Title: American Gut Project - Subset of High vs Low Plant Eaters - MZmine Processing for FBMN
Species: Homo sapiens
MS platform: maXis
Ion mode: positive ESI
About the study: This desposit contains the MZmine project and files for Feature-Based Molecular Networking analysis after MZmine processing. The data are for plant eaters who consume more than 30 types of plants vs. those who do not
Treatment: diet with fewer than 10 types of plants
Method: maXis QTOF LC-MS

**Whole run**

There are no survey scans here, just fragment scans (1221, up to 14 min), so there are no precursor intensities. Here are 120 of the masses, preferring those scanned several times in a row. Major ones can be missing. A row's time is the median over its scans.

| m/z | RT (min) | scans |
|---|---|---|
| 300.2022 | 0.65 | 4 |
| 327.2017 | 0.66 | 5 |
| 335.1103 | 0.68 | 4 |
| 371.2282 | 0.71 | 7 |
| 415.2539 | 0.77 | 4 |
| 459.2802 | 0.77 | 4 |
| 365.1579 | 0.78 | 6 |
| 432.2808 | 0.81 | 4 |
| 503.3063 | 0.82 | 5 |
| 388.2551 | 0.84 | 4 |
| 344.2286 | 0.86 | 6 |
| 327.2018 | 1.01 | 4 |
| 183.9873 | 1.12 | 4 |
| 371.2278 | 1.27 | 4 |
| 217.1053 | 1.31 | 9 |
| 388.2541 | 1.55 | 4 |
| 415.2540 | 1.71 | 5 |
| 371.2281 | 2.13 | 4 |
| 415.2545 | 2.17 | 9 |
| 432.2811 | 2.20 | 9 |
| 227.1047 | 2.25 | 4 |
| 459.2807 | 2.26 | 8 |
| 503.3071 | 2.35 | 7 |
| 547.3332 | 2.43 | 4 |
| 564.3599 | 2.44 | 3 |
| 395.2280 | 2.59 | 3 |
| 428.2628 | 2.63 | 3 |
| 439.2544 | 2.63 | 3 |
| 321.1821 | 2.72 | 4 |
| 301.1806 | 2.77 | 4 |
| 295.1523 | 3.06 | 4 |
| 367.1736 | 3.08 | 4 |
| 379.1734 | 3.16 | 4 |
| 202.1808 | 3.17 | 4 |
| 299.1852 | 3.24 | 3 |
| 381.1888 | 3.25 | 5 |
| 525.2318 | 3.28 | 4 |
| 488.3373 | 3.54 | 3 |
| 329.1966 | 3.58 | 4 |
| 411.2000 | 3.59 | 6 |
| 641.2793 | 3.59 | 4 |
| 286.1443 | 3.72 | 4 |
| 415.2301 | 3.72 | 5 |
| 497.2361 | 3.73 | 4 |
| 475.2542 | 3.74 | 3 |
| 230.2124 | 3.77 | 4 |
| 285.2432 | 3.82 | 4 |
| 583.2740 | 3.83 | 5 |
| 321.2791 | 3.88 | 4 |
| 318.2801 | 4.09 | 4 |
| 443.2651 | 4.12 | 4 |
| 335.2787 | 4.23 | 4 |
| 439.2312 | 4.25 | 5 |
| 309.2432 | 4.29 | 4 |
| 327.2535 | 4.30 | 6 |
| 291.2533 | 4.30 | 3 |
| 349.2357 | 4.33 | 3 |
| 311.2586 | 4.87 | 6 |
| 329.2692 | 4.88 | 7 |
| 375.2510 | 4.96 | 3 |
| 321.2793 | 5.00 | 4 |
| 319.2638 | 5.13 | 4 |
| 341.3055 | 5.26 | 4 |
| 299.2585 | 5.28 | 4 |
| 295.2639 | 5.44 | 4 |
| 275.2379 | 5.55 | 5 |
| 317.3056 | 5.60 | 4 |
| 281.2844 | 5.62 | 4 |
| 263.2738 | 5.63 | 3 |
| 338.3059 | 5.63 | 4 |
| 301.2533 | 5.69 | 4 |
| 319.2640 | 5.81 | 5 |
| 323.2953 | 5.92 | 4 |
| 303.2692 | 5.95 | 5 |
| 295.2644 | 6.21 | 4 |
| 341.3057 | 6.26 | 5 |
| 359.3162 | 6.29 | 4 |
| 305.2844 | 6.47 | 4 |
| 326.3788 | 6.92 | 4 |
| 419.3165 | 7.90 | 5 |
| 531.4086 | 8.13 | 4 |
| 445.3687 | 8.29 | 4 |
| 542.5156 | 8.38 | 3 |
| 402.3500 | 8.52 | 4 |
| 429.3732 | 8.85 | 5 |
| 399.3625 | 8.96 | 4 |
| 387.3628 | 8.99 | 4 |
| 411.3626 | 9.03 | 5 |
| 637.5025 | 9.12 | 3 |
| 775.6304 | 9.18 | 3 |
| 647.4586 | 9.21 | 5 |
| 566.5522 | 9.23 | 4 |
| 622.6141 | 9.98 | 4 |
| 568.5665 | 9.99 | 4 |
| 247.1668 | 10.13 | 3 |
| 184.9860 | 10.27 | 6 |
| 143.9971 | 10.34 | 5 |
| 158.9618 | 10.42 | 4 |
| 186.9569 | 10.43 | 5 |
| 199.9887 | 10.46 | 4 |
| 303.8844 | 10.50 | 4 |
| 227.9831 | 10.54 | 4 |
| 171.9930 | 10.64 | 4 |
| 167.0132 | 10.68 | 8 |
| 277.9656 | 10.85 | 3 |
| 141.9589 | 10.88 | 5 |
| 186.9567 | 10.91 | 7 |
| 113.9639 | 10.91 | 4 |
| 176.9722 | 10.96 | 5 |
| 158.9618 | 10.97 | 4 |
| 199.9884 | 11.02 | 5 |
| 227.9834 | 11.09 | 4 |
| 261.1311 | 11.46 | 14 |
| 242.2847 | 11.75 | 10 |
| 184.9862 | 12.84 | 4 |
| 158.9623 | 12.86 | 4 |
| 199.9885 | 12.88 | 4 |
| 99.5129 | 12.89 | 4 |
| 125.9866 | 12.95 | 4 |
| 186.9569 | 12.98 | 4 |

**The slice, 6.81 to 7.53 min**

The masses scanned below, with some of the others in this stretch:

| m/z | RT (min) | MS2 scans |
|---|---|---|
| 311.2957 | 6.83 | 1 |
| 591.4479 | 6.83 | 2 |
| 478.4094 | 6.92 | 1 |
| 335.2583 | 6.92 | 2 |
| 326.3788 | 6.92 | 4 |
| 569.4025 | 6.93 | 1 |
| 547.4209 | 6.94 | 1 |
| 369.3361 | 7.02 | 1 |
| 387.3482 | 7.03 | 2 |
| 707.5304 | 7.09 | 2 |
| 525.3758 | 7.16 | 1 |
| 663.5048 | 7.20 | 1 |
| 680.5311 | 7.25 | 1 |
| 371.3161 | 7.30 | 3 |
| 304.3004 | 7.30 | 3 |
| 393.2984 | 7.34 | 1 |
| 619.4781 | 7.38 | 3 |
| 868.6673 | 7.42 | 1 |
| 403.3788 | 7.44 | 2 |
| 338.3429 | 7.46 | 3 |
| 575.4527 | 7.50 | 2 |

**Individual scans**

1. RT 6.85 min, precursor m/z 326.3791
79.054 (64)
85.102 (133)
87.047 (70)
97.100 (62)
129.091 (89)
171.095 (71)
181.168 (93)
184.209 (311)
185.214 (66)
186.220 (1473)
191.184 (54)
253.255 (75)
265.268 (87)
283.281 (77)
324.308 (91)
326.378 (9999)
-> Composition C22H48N+; not identified further. This scan alone may not settle the call.

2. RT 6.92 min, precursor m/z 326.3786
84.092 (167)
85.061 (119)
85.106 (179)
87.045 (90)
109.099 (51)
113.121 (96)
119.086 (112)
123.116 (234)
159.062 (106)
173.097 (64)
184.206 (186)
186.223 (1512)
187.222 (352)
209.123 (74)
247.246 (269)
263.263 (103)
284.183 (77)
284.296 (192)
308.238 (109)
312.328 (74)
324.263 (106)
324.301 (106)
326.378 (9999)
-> Tentatively Didecyl-dimethylammonium, CCCCCCCCCC[N+](C)(C)CCCCCCCCCC or a related isomer (C22H48N, [M]+). Estimated probability 0.60. Likely class: Organonitrogen compounds.
Fragment ions:
- 326.378: C22H48N+ precursor
- 186.223: C12H28N+ loss of C10H20
- 184.206: C12H26N+ loss of C10H22
Structure candidates for C22H48N [M]+, most likely first:
- Didecyl-dimethylammonium, CCCCCCCCCC[N+](C)(C)CCCCCCCCCC 39%
- none of these 61%

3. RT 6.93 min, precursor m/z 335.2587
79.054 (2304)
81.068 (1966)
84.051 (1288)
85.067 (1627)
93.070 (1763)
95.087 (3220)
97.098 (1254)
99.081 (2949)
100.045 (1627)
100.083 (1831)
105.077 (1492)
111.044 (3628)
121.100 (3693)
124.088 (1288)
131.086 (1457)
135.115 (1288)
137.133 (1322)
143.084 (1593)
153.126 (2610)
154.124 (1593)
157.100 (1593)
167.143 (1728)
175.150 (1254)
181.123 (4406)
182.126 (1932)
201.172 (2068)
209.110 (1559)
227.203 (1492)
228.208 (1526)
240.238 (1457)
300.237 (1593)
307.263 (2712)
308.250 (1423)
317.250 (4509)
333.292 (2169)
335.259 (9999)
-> Composition C21H35O3+; not identified further.

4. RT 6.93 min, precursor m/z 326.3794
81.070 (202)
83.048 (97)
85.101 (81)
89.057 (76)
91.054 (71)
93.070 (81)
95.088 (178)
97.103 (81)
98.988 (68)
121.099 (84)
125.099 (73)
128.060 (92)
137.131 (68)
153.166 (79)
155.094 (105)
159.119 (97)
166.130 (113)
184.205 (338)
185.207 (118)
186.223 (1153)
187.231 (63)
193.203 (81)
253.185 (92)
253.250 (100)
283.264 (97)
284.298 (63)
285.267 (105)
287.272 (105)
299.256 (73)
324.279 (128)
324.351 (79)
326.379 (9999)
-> Tentatively Didecyl-dimethylammonium, CCCCCCCCCC[N+](C)(C)CCCCCCCCCC or a related isomer (C22H48N, [M]+). Estimated probability 0.58. Likely class: Organonitrogen compounds.
Fragment ions:
- 326.379: C22H48N+ precursor
- 186.223: C12H28N+ loss of C10H20
- 85.101: C6H13+

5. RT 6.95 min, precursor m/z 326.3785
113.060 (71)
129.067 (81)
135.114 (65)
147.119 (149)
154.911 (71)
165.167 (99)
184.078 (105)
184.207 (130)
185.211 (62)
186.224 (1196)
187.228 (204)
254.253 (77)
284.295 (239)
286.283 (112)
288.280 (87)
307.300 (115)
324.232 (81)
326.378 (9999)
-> Tentative composition C22H48N+.

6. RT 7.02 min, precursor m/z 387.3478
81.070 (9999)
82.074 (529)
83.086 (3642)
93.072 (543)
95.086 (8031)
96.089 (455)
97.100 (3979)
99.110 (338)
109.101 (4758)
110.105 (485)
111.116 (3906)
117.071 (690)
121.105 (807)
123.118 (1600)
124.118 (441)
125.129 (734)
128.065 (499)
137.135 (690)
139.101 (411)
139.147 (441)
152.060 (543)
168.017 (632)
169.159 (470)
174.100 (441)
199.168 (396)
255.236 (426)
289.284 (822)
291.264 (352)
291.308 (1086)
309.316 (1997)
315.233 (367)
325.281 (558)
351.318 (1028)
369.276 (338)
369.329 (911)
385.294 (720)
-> Tentative composition C23H47O4+. Another ion of the same compound would help confirm this. Estimated probability 0.81.
Fragment ions:
- 309.316: C21H41O+ loss of C2H6O3
- 169.159: C11H21O+
- 117.071: C9H9+
- 109.101: C8H13+
- 95.086: C7H11+
- 83.086: C6H11+
- 81.070: C6H9+

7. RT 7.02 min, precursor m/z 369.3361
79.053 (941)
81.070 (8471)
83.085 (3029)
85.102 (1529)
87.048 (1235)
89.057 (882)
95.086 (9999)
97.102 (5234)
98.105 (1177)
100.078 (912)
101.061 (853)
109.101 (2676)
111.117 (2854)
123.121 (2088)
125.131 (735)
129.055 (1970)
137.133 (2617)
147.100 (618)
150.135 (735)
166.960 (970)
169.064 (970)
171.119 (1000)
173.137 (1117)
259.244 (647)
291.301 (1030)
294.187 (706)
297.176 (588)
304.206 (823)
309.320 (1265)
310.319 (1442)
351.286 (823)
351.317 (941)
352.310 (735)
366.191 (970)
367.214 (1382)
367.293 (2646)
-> C23H45O3+; most likely C23H44O3 as [M+H]+. No structure assigned. Estimated probability 0.72.
Fragment ions:
- 137.133: C10H17+
- 129.055: C6H9O3+
- 111.117: C8H15+
- 109.101: C8H13+
- 97.102: C7H13+
- 95.086: C7H11+
- 85.102: C6H13+
- 83.085: C6H11+
- 81.070: C6H9+

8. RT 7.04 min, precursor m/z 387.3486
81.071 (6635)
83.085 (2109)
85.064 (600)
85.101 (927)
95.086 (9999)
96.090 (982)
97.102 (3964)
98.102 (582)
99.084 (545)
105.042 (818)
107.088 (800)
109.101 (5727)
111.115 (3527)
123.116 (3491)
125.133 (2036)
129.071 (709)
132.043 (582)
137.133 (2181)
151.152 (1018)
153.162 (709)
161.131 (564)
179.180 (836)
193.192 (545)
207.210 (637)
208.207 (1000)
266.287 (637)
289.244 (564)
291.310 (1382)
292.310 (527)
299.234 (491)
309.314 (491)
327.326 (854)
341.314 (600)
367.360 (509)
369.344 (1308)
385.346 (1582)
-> C23H47O4+; most likely C23H46O4 as [M+H]+. No structure assigned. Estimated probability 0.95. Likely class: Fatty Acyls.
Fragment ions:
- 327.326: C21H43O2+ loss of C2H4O2
- 179.180: C13H23+
- 137.133: C10H17+
- 125.133: C9H17+
- 109.101: C8H13+
- 97.102: C7H13+
- 95.086: C7H11+
- 85.101: C6H13+
- 83.085: C6H11+
- 81.071: C6H9+
Structure candidates for C23H46O4 [M+H]+, most likely first:
- CCCCCCCCCCCCCCCCCC(O)CC(O)COC(C)=O (in silico) 19%
- none of these 81%

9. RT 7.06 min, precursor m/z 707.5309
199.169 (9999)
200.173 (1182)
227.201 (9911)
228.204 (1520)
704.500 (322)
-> [M+H]+ of C38H74O11; probably CCCCCCCCCCCC(=O)OCCOCCOCCOCCOCCOCCOCCOCCOC(=O)CCCCCCCCC or a near isomer. Estimated probability 0.75. Likely class: Glycerolipids.
Fragment ions:
- 227.201: C14H27O2+
- 199.169: C12H23O2+

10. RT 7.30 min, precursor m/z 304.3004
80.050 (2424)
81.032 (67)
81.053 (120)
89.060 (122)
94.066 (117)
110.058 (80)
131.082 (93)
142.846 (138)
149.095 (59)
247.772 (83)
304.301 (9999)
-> Composition C21H38N+; not identified further. Estimated probability 1.00. Likely class: Pyridines and derivatives.
Fragment ions:
- 304.301: C21H38N+ precursor
- 94.066: C6H8N+
- 80.050: C5H6N+

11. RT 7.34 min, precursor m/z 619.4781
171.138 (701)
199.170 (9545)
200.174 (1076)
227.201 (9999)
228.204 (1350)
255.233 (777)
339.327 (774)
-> Tentative composition C34H67O9+. Another ion of the same compound would help confirm this. Estimated probability 0.77.
Fragment ions:
- 339.327: C22H43O2+
- 255.233: C16H31O2+
- 227.201: C14H27O2+
- 199.170: C12H23O2+
- 171.138: C10H19O2+

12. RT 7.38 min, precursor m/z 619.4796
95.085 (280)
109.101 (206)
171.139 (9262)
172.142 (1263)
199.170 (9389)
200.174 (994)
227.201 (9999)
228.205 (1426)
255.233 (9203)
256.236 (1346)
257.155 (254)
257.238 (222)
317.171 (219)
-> Tentative composition C34H67O9+. Another ion of the same compound would help confirm this. Estimated probability 0.75.
Fragment ions:
- 255.233: C16H31O2+
- 227.201: C14H27O2+
- 199.170: C12H23O2+
- 171.139: C10H19O2+

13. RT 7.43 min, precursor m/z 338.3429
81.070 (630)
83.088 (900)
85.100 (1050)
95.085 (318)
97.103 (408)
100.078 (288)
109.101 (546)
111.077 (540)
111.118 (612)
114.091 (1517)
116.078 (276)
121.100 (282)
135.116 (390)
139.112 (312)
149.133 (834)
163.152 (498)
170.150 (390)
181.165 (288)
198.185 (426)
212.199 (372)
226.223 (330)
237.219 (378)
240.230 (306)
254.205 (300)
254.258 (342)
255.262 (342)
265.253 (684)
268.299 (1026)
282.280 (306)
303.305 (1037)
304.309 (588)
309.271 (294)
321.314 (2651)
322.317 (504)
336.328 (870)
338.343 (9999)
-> Tentative composition C22H44NO+.

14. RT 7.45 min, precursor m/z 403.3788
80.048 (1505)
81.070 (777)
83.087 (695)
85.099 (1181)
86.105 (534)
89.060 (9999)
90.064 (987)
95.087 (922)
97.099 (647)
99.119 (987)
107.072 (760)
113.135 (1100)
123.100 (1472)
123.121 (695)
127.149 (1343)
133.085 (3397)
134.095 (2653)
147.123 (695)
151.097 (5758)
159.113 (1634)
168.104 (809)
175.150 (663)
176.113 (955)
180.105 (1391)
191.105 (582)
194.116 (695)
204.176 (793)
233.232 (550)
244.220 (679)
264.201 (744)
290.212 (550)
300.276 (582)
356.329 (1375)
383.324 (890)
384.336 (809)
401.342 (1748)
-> C24H51O4+; most likely C24H50O4 as [M+H]+. No structure assigned. Estimated probability 0.93. Likely class: Organooxygen compounds.
Fragment ions:
- 151.097: C6H15O4+
- 127.149: C9H19+
- 95.087: C7H11+
- 83.087: C6H11+
- 81.070: C6H9+
Structure candidates for C24H50O4 [M+H]+, most likely first:
- 2-[2-(2-octadecoxyethoxy)ethoxy]ethanol, CCCCCCCCCCCCCCCCCCOCCOCCOCCO 38%
- none of these 62%

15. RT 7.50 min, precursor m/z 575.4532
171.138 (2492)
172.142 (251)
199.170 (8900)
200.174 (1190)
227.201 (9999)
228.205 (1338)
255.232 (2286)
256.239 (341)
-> [M+H]+ of C32H62O8; probably CCCCCCCCCCCC(=O)OCCOCCOCCOCCOCCOC(=O)CCCCCCCCC or a near isomer. Estimated probability 0.71. Likely class: Glycerolipids.
Fragment ions:
- 255.232: C16H31O2+
- 227.201: C14H27O2+
- 199.170: C12H23O2+
- 171.138: C10H19O2+

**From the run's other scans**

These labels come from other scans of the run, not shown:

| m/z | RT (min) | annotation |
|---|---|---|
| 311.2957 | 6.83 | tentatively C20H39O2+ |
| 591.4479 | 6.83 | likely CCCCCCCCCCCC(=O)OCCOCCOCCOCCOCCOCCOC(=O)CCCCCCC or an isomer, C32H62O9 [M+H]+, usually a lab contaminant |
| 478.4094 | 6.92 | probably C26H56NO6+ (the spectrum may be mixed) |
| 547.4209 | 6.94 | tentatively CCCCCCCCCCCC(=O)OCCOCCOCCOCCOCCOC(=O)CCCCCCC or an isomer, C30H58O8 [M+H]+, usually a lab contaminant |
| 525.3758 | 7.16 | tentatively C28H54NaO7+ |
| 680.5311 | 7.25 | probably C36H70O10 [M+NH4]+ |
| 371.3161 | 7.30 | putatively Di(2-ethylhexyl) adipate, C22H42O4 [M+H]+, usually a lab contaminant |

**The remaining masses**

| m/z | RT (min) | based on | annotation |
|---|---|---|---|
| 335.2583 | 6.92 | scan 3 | probably C21H35O3+ |
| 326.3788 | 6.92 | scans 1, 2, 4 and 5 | tentatively Didecyl-dimethylammonium or an isomer, C22H48N [M]+, usually a lab contaminant |
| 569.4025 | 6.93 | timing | probably [M+Na]+ of the molecule that gives 547.4209 (tentatively CCCCCCCCCCCC(=O)OCCOCCOCCOCCOCCOC(=O)CCCCCCC or an isomer), usually a lab contaminant |
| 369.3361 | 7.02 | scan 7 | probably C23H44O3 [M+H]+ |
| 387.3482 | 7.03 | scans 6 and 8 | probably C23H46O4 [M+H]+ |
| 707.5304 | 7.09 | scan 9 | likely CCCCCCCCCCCC(=O)OCCOCCOCCOCCOCCOCCOCCOCCOC(=O)CCCCCCCCC or an isomer, C38H74O11 [M+H]+, usually a lab contaminant |
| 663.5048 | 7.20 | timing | probably [M+H]+ of the molecule that gives 680.5311 (C36H70O10) |
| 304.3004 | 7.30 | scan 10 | C21H38N+ |
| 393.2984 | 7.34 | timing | probably [M+Na]+ of the molecule that gives 371.3161 (putatively Di(2-ethylhexyl) adipate), usually a lab contaminant |
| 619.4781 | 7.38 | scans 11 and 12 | tentatively C34H67O9+, in a PEG-type series, so probably a contaminant |
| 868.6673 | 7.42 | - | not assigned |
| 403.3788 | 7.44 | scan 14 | probably C24H50O4 [M+H]+ |
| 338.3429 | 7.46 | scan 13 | tentatively C22H44NO+ |
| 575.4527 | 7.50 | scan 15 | likely CCCCCCCCCCCC(=O)OCCOCCOCCOCCOCCOC(=O)CCCCCCCCC or an isomer, C32H62O8 [M+H]+, usually a lab contaminant |

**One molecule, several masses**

- At 6.94 min, 2 masses probably come from one molecule, tentatively CCCCCCCCCCCC(=O)OCCOCCOCCOCCOCCOC(=O)CCCCCCC or an isomer (C30H58O8), usually a lab contaminant: 547.4209 [M+H]+ and 569.4025 [M+Na]+.
- At 7.25 min, 2 masses probably come from one molecule, C36H70O10: 680.5311 [M+NH4]+ and 663.5048 [M+H]+.
- At 7.30 min, 2 masses probably come from one molecule, putatively Di(2-ethylhexyl) adipate (C22H42O4), usually a lab contaminant: 371.3161 [M+H]+ and 393.2984 [M+Na]+.